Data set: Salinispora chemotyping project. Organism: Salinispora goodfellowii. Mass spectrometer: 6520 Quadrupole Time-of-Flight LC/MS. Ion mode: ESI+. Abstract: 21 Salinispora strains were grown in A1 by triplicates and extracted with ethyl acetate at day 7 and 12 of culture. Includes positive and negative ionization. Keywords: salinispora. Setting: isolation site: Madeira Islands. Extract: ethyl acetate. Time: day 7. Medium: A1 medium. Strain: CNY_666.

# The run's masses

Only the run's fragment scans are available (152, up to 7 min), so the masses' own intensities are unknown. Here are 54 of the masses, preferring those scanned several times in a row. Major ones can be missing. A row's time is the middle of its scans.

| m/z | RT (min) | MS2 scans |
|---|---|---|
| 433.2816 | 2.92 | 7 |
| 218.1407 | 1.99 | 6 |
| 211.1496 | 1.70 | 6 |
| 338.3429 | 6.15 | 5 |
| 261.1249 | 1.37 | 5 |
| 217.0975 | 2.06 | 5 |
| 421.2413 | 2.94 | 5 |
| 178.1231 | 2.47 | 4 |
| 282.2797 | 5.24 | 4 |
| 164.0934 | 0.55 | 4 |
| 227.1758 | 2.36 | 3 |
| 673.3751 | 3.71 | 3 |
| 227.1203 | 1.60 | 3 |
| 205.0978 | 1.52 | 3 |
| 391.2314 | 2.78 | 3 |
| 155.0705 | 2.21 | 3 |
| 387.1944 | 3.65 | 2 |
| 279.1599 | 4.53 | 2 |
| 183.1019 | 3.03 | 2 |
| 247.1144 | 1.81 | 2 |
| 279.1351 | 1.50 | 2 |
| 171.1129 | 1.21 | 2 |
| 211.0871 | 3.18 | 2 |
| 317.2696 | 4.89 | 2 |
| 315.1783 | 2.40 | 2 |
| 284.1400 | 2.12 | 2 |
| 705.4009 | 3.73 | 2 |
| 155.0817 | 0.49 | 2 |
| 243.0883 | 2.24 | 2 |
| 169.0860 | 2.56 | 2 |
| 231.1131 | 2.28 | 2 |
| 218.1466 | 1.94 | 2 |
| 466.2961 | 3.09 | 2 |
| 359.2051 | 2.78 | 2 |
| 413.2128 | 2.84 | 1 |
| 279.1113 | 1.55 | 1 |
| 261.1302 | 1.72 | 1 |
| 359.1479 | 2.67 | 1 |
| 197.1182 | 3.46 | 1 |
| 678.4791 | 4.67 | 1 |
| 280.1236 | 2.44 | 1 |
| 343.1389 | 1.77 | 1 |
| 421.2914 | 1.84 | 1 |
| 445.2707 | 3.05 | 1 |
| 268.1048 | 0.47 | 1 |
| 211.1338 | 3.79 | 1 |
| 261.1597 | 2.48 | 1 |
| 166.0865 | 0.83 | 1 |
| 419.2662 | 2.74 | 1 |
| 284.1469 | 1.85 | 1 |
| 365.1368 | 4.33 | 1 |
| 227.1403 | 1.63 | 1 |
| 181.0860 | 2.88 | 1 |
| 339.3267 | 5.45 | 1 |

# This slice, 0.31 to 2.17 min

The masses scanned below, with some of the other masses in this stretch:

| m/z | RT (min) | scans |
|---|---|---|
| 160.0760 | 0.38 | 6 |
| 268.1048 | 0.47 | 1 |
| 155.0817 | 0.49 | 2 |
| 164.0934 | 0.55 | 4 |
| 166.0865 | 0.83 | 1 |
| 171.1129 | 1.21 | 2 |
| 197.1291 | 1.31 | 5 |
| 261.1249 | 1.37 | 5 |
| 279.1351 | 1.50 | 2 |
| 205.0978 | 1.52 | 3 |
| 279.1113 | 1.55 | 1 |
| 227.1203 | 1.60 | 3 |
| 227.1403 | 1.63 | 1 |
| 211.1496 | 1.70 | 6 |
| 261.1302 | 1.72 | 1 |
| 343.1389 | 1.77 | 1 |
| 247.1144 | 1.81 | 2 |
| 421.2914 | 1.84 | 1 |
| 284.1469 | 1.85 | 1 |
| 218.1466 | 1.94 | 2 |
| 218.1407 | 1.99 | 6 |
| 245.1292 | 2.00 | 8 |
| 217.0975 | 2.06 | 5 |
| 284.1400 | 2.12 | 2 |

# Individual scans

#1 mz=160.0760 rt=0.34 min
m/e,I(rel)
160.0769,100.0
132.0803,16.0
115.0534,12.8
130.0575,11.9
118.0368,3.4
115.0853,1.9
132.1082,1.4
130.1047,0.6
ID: C10H10NO+; most likely C10H9NO as [M+H]+. No structure assigned. Confidence 0.98.
Peak assignments: 160.0769 precursor; 132.0803 C9H10N+ (loss of CO); 115.0534 C9H7+ (loss of CH3NO)
Ranked candidates for C10H11NO2 [M+H-H2O]+: 5-Hydroxytryptophol, OCCc1c[nH]c2ccc(O)cc12, p=0.15; not listed, p=0.85

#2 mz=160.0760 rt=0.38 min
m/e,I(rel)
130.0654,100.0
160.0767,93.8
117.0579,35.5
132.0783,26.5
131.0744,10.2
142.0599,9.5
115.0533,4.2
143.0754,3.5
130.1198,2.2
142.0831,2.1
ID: [M+H]+ of C10H9NO; best candidate, uncertain: quinolin-4-ylmethanol, OCc1ccnc2ccccc12. This scan alone may not settle the call. Confidence 0.55.
Peak assignments: 160.0767 precursor; 130.0654 C9H8N+ (loss of CH2O); 117.0579 C8H7N+•; 115.0533 C9H7+ (loss of CH3NO)
Ranked candidates for C10H9NO [M+H]+: quinolin-4-ylmethanol, OCc1ccnc2ccccc12, p=0.55; not listed, p=0.45

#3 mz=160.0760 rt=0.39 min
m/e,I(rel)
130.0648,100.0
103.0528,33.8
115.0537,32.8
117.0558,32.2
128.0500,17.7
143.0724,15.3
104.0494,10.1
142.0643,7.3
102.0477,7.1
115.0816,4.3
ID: C10H10NO+; most likely C10H9NO as [M+H]+. No structure assigned. Confidence 0.99.
Peak assignments: 143.0724 C10H9N+•; 142.0643 C10H8N+ (loss of H2O); 130.0648 C9H8N+ (loss of CH2O); 128.0500 C9H6N+ (loss of CH4O); 115.0537 C9H7+ (loss of CH3NO); 104.0494 C7H6N+ (loss of C3H4O)

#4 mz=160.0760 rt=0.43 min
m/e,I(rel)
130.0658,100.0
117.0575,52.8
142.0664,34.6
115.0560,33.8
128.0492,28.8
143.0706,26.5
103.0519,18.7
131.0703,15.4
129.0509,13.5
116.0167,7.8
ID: [M+H]+ of C10H9NO; best candidate, uncertain: quinolin-4-ylmethanol, OCc1ccnc2ccccc12. This scan alone may not settle the call. Confidence 0.64.
Peak assignments: 130.0658 C9H8N+ (loss of CH2O); 128.0492 C9H6N+ (loss of CH4O); 117.0575 C8H7N+•
Ranked candidates for C10H9NO [M+H]+: quinolin-4-ylmethanol, OCc1ccnc2ccccc12, p=0.64; not listed, p=0.36

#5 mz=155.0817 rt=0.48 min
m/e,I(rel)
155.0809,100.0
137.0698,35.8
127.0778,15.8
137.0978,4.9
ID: C7H11N2O2+; most likely C7H10N2O2 as [M+H]+. No structure assigned. Confidence 0.91.
Peak assignments: 155.0809 precursor; 137.0698 C7H9N2O+ (loss of H2O)
Ranked candidates for C7H10N2O2 [M+H]+: 5-(hydroxymethyl)-1-methyl-2-methylidenepyrimidin-4-one, C=C1NC(=O)C(CO)=CN1C, p=0.12; 5,8-diazaspiro[2.6]nonane-4,9-dione, O=C1NCCNC(=O)C12CC2, p=0.03; not listed, p=0.85

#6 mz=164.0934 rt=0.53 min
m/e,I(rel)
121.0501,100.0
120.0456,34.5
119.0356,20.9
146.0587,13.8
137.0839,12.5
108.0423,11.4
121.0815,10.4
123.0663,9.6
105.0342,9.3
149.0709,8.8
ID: [M+H]+ of C7H9N5; best candidate, uncertain: 6-dimethylaminopurine, CN(C)c1ncnc2nc[nH]c12. Confidence 0.62.
Peak assignments: 146.0587 C7H6N4+•; 123.0663 C5H7N4+ (loss of C2H3N); 121.0501 C5H5N4+ (loss of C2H5N); 119.0356 C5H3N4+ (loss of C2H7N); 108.0423 C4H4N4+•
Ranked candidates for C7H9N5 [M+H]+: 6-dimethylaminopurine, CN(C)c1ncnc2nc[nH]c12, p=0.62; not listed, p=0.38

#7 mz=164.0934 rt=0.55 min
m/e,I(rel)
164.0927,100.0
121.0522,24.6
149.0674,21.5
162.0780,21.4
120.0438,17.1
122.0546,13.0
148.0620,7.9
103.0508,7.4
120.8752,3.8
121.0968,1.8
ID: Composition C7H10N5+; not identified further. This scan alone may not settle the call.

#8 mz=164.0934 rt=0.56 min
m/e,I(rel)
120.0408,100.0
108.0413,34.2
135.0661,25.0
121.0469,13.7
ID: Composition C7H10N5+; not identified further. Much of the strong signal is not assigned to this ion.

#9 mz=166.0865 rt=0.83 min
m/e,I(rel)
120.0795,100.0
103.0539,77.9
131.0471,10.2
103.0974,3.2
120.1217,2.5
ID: C9H11NO2, seen as [M+H]+; assigned to Phenylalanine, NC(Cc1ccccc1)C(=O)O. Confidence 0.93. Class: Carboxylic acids and derivatives.
Peak assignments: 120.0795 C8H10N+ phenylalanine immonium; 103.0539 C8H7+ (loss of CH5NO2)
Ranked candidates for C9H11NO2 [M+H]+: Phenylalanine, NC(Cc1ccccc1)C(=O)O, p=0.93; not listed, p=0.07

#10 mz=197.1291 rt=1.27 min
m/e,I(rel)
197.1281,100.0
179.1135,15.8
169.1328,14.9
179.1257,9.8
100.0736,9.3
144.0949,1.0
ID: C10H17N2O2+; most likely C10H16N2O2 as [M+H]+. No structure assigned.

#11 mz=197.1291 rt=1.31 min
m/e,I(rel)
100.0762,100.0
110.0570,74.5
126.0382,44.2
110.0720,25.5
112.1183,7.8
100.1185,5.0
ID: Composition C10H17N2O2+; not identified further. Confidence 0.90.
Peak assignments: 100.0762 C5H10NO+ (loss of C5H7NO)

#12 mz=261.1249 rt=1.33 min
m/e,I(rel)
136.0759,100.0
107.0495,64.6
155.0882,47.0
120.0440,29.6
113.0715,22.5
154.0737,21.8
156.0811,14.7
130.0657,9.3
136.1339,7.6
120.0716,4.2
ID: [M+H]+ of C14H16N2O3; probably cyclo(tyrosyl-prolyl), O=C1NC(Cc2ccc(O)cc2)C(=O)N2CCCC12 or a near isomer. Confidence 0.89.
Peak assignments: 156.0811 C11H10N+; 154.0737 C7H10N2O2+•; 136.0759 C8H10NO+; 130.0657 C9H8N+; 120.0440 C7H6NO+; 113.0715 C5H9N2O+; 107.0495 C7H7O+

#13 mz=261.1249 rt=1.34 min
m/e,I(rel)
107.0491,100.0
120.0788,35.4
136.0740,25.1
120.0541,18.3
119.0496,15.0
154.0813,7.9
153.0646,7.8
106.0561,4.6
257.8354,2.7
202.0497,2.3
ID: cyclo(tyrosyl-prolyl), O=C1NC(Cc2ccc(O)cc2)C(=O)N2CCCC12 or a close isomer (C14H16N2O3, [M+H]+). Confidence 0.90. Class: Carboxylic acids and derivatives.
Peak assignments: 153.0646 C7H9N2O2+; 119.0496 C8H7O+; 107.0491 C7H7O+

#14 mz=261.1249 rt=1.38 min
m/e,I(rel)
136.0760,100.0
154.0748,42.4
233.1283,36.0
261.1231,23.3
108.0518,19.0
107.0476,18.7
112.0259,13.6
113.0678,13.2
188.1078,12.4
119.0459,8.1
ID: [M+H]+ of C14H16N2O3; probably cyclo(tyrosyl-prolyl), O=C1NC(Cc2ccc(O)cc2)C(=O)N2CCCC12 or a near isomer. Confidence 0.81. Class: Carboxylic acids and derivatives.
Peak assignments: 261.1231 precursor; 233.1283 C13H17N2O2+ (loss of CO); 188.1078 C12H14NO+ (loss of C2H3NO2); 136.0760 C8H10NO+; 119.0459 C3H7N2O3+; 112.0259 C4H4N2O2+•

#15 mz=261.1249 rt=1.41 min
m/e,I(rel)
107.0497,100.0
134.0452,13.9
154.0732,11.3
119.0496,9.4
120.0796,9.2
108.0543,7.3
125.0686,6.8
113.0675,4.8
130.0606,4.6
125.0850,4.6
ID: [M+H]+ of C14H16N2O3; a weak lead is cyclo(tyrosyl-prolyl), O=C1NC(Cc2ccc(O)cc2)C(=O)N2CCCC12 or something close to it. This scan alone may not settle the call. Confidence 0.53.
Peak assignments: 154.0732 C7H10N2O2+•; 120.0796 C8H10N+; 119.0496 C8H7O+; 107.0497 C7H7O+
Ranked candidates for C14H16N2O3 [M+H]+: cyclo(tyrosyl-prolyl), O=C1NC(Cc2ccc(O)cc2)C(=O)N2CCCC12, p=0.38; not listed, p=0.62

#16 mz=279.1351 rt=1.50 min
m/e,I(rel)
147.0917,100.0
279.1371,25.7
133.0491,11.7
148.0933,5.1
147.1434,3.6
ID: [M+H]+ of C14H18N2O4; best candidate, uncertain: alpha-ribazole, Cc1cc2ncn(C3OC(CO)C(O)C3O)c2cc1C. Confidence 0.51.
Peak assignments: 147.0917 C9H11N2+; 133.0491 C5H9O4+
Ranked candidates for C14H18N2O4 [M+H]+: alpha-ribazole, Cc1cc2ncn(C3OC(CO)C(O)C3O)c2cc1C, p=0.51; CCc1nc2ccccc2n1C1OC(CO)C(O)C1O, p=0.03; not listed, p=0.46

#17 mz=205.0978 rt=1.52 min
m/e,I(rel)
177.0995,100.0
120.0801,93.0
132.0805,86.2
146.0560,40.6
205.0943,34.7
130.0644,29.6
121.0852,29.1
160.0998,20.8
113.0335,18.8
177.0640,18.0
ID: C11H13N2O2+; most likely C11H12N2O2 as [M+H]+. No structure assigned. Confidence 0.89.
Peak assignments: 160.0998 C10H12N2+•; 132.0805 C9H10N+ (loss of C2H3NO2); 130.0644 C9H8N+ (loss of C2H5NO2); 120.0801 C8H10N+ (loss of C3H3NO2); 113.0335 C4H5N2O2+ (loss of C7H8)
Ranked candidates for C11H12N2O2 [M+H]+: O=C1CNC(=O)C(Cc2ccccc2)N1, p=0.42; 5-benzyl-1,3-diazinane-4,6-dione, O=C1NCNC(=O)C1Cc1ccccc1, p=0.03; not listed, p=0.55

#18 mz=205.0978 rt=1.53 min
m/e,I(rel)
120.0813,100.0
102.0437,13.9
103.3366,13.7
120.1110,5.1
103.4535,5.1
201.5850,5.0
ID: C11H13N2O2+; most likely C11H12N2O2 as [M+H]+. No structure assigned. Confidence 0.89.
Peak assignments: 120.0813 C8H10N+ (loss of C3H3NO2)

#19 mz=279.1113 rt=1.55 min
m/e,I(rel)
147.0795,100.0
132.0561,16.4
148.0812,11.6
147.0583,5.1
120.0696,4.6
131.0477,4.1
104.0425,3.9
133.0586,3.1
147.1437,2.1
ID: C15H16N2NaO2+; most likely C15H16N2O2 as [M+Na]+. No structure assigned. Confidence 0.72.
Peak assignments: 147.0795 C10H11O+; 132.0561 C9H8O+•

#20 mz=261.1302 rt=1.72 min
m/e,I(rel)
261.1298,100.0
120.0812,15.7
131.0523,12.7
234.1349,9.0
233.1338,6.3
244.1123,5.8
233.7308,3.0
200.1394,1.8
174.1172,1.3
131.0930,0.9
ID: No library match. Formula: undetermined. Precursor loses CO to 233.1338.

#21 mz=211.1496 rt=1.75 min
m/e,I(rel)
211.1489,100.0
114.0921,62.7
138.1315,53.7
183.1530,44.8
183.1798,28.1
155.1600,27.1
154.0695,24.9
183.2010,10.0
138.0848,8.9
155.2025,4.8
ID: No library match. Formula: undetermined. Precursor loses CO to 183.1530.

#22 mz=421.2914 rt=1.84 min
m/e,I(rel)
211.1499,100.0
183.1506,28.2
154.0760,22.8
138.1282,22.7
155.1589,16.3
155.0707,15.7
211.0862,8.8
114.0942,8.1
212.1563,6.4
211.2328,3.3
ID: Possibly a dimer of the ion at 211.1499. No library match. Formula: undetermined. By mass alone: 155.0707 C8H11O3+, 138.1282 C9H16N+.

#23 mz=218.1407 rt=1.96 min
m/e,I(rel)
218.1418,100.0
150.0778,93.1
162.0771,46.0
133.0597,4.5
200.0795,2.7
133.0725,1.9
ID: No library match. Formula: undetermined. Precursor loses C4H8 to 162.0771, C5H8 to 150.0778.

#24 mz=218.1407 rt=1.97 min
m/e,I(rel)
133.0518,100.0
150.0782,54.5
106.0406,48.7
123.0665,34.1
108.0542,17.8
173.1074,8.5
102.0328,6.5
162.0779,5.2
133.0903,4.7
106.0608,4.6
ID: C11H16N5+; most likely C11H15N5 as [M+H]+. No structure assigned. Confidence 0.99.
Peak assignments: 162.0779 C7H8N5+ (loss of C4H8); 150.0782 C6H8N5+ (loss of C5H8); 133.0518 C6H5N4+ (loss of C5H11N); 123.0665 C5H7N4+ (loss of C6H9N); 108.0542 C5H6N3+; 106.0406 C5H4N3+; 102.0328 C7H4N+
Ranked candidates for C11H15N5 [M+H]+: 9-methyl-N-(3-methylbut-2-enyl)purin-6-amine, CC(C)=CCNc1ncnc2c1ncn2C, p=0.45; CC(C)=CCNc1ncnc2c1cnn2C, p=0.22; 7-methyl-N-(3-methylbut-2-enyl)purin-6-amine, CC(C)=CCNc1ncnc2ncn(C)c12, p=0.14; not listed, p=0.19

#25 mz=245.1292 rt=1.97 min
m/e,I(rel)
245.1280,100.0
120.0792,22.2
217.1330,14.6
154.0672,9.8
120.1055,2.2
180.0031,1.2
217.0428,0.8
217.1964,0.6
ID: Composition C14H17N2O2+; not identified further. This scan alone may not settle the call.

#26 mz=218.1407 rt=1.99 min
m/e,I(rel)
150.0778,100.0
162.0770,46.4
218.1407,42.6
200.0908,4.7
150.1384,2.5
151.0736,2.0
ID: C11H16N5+; most likely C11H15N5 as [M+H]+. No structure assigned. This scan alone may not settle the call. Confidence 0.92.
Peak assignments: 218.1407 precursor; 162.0770 C7H8N5+ (loss of C4H8); 150.0778 C6H8N5+ (loss of C5H8)
Ranked candidates for C11H15N5 [M+H]+: 9-methyl-N-(3-methylbut-2-enyl)purin-6-amine, CC(C)=CCNc1ncnc2c1ncn2C, p=0.45; CC(C)=CCNc1ncnc2c1cnn2C, p=0.06; 7-methyl-N-(3-methylbut-2-enyl)purin-6-amine, CC(C)=CCNc1ncnc2ncn(C)c12, p=0.06; not listed, p=0.43

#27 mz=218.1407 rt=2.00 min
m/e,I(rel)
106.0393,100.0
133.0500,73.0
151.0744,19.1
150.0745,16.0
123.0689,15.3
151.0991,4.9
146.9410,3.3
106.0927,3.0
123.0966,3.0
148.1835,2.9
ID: C11H16N5+; most likely C11H15N5 as [M+H]+. No structure assigned. This scan alone may not settle the call. Confidence 0.77.
Peak assignments: 133.0500 C6H5N4+ (loss of C5H11N); 106.0393 C5H4N3+

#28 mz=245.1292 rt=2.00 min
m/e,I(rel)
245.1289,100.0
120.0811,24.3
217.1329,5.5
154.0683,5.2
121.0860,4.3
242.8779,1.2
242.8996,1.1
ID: cyclo(L-Phe-D-Pro), O=C1NC(Cc2ccccc2)C(=O)N2CCCC12 or a close isomer (C14H16N2O2, [M+H]+). Confidence 0.91. Class: Carboxylic acids and derivatives.
Peak assignments: 245.1289 precursor; 217.1329 C13H17N2O+ (loss of CO); 120.0811 C8H10N+

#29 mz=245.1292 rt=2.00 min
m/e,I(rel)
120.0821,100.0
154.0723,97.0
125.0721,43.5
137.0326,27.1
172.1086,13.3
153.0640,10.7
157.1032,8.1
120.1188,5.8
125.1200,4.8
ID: Composition C14H17N2O2+; not identified further. This scan alone may not settle the call.

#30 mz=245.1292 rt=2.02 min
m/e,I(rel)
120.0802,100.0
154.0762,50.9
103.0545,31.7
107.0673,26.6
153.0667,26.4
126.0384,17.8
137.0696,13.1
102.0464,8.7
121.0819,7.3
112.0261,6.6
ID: Composition C14H17N2O2+; not identified further. Confidence 1.00.
Peak assignments: 154.0762 C12H10+•; 153.0667 C7H9N2O2+ (loss of C7H8); 137.0696 C7H9N2O+; 120.0802 C8H10N+; 103.0545 C8H7+

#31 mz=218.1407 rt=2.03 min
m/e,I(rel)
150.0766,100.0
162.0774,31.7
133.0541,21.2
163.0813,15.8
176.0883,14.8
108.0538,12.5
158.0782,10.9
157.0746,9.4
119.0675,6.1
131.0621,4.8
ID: C11H16N5+; most likely C11H15N5 as [M+H]+. No structure assigned. This scan alone may not settle the call. Confidence 0.92.
Peak assignments: 162.0774 C7H8N5+ (loss of C4H8); 157.0746 C10H9N2+ (loss of CH7N3); 150.0766 C6H8N5+ (loss of C5H8)
Ranked candidates for C11H15N5 [M+H]+: 9-methyl-N-(3-methylbut-2-enyl)purin-6-amine, CC(C)=CCNc1ncnc2c1ncn2C, p=0.40; CC(C)=CCNc1ncnc2c1cnn2C, p=0.20; 7-methyl-N-(3-methylbut-2-enyl)purin-6-amine, CC(C)=CCNc1ncnc2ncn(C)c12, p=0.13; not listed, p=0.27

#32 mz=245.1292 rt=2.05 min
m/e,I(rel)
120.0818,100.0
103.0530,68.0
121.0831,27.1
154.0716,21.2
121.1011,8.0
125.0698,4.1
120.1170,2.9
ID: Composition C14H17N2O2+; not identified further. This scan alone may not settle the call.

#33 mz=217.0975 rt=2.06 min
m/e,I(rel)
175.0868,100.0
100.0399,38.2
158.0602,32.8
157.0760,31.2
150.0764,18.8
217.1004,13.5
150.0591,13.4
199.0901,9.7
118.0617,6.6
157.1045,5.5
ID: Likely N-Acetyl-beta-oxotryptamine, CC(=O)NCC(=O)c1c[nH]c2ccccc12 (C12H12N2O2, [M+H]+). This scan alone may not settle the call. Confidence 0.70.
Peak assignments: 175.0868 C10H11N2O+ (loss of C2H2O); 158.0602 C10H8NO+ (*CC(=O)c1c[nH]c2ccccc12); 157.0760 C10H9N2+ (loss of C2H4O2); 100.0399 C4H6NO2+ (*C(=O)CNC(C)=O)
Ranked candidates for C12H12N2O2 [M+H]+: N-Acetyl-beta-oxotryptamine, CC(=O)NCC(=O)c1c[nH]c2ccccc12, p=0.70; not listed, p=0.30

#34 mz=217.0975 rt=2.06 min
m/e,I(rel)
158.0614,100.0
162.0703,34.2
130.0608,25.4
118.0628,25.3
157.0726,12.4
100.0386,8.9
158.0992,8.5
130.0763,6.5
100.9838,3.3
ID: Composition C12H13N2O2+; not identified further. This scan alone may not settle the call.

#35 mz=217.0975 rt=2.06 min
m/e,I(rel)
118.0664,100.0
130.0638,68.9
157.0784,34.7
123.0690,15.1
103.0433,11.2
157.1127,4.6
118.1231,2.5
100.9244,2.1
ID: Composition C12H13N2O2+; not identified further. This scan alone may not settle the call.

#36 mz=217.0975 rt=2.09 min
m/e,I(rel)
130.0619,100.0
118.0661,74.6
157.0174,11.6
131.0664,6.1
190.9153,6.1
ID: Composition C12H13N2O2+; not identified further. This scan alone may not settle the call. Much of the strong signal is not assigned to this ion.

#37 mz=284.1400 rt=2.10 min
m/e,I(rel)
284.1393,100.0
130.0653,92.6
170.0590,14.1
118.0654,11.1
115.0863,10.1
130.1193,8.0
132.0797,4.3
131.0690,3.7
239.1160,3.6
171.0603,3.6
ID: Level 3: C16H17N3O2 | [M+H]+ | cyclo(L-Trp-L-Pro) or isomer | O=C1NC(Cc2c[nH]c3ccccc23)C(=O)N2CCCC12.
Peak assignments: 284.1393 precursor; 239.1160 C15H15N2O+ (loss of CH3NO); 170.0590 C11H8NO+; 132.0797 C9H10N+; 130.0653 C9H8N+; 118.0654 C8H8N+; 115.0863 C5H11N2O+

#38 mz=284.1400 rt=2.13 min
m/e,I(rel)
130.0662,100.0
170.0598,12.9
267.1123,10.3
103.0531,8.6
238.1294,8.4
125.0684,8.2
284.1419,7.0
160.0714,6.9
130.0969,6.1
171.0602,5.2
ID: Composition C16H18N3O2+; not identified further. This scan alone may not settle the call.

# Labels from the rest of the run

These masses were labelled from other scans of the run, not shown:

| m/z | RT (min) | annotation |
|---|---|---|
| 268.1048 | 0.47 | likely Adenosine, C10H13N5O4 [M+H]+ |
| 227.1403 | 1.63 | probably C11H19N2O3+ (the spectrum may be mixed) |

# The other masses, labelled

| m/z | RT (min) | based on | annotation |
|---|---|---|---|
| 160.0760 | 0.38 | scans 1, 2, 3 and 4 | tentatively quinolin-4-ylmethanol, C10H9NO [M+H]+ |
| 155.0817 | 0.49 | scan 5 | probably C7H10N2O2 [M+H]+ |
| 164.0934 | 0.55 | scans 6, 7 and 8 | tentatively 6-dimethylaminopurine, C7H9N5 [M+H]+ |
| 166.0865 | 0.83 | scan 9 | Phenylalanine, C9H11NO2 [M+H]+ |
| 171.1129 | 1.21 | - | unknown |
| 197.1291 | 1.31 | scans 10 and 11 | probably C10H16N2O2 [M+H]+ |
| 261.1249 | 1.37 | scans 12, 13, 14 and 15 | likely cyclo(tyrosyl-prolyl) or an isomer, C14H16N2O3 [M+H]+ |
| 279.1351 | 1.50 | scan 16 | tentatively alpha-ribazole, C14H18N2O4 [M+H]+ |
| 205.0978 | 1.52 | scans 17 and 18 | probably C11H12N2O2 [M+H]+ |
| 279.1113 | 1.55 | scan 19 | probably C15H16N2O2 [M+Na]+ |
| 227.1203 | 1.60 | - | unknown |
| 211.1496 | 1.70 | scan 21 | unknown |
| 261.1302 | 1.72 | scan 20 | unknown |
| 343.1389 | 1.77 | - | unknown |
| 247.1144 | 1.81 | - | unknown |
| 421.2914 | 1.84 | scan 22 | unknown |
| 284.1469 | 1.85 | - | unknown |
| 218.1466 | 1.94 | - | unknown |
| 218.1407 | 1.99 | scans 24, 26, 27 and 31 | probably C11H15N5 [M+H]+ |
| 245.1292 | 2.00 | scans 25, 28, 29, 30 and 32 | cyclo(L-Phe-D-Pro) or an isomer, C14H16N2O2 [M+H]+ |
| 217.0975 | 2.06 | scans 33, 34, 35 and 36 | likely N-Acetyl-beta-oxotryptamine, C12H12N2O2 [M+H]+ |
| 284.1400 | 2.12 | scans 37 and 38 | tentatively cyclo(L-Trp-L-Pro) or an isomer, C16H17N3O2 [M+H]+ |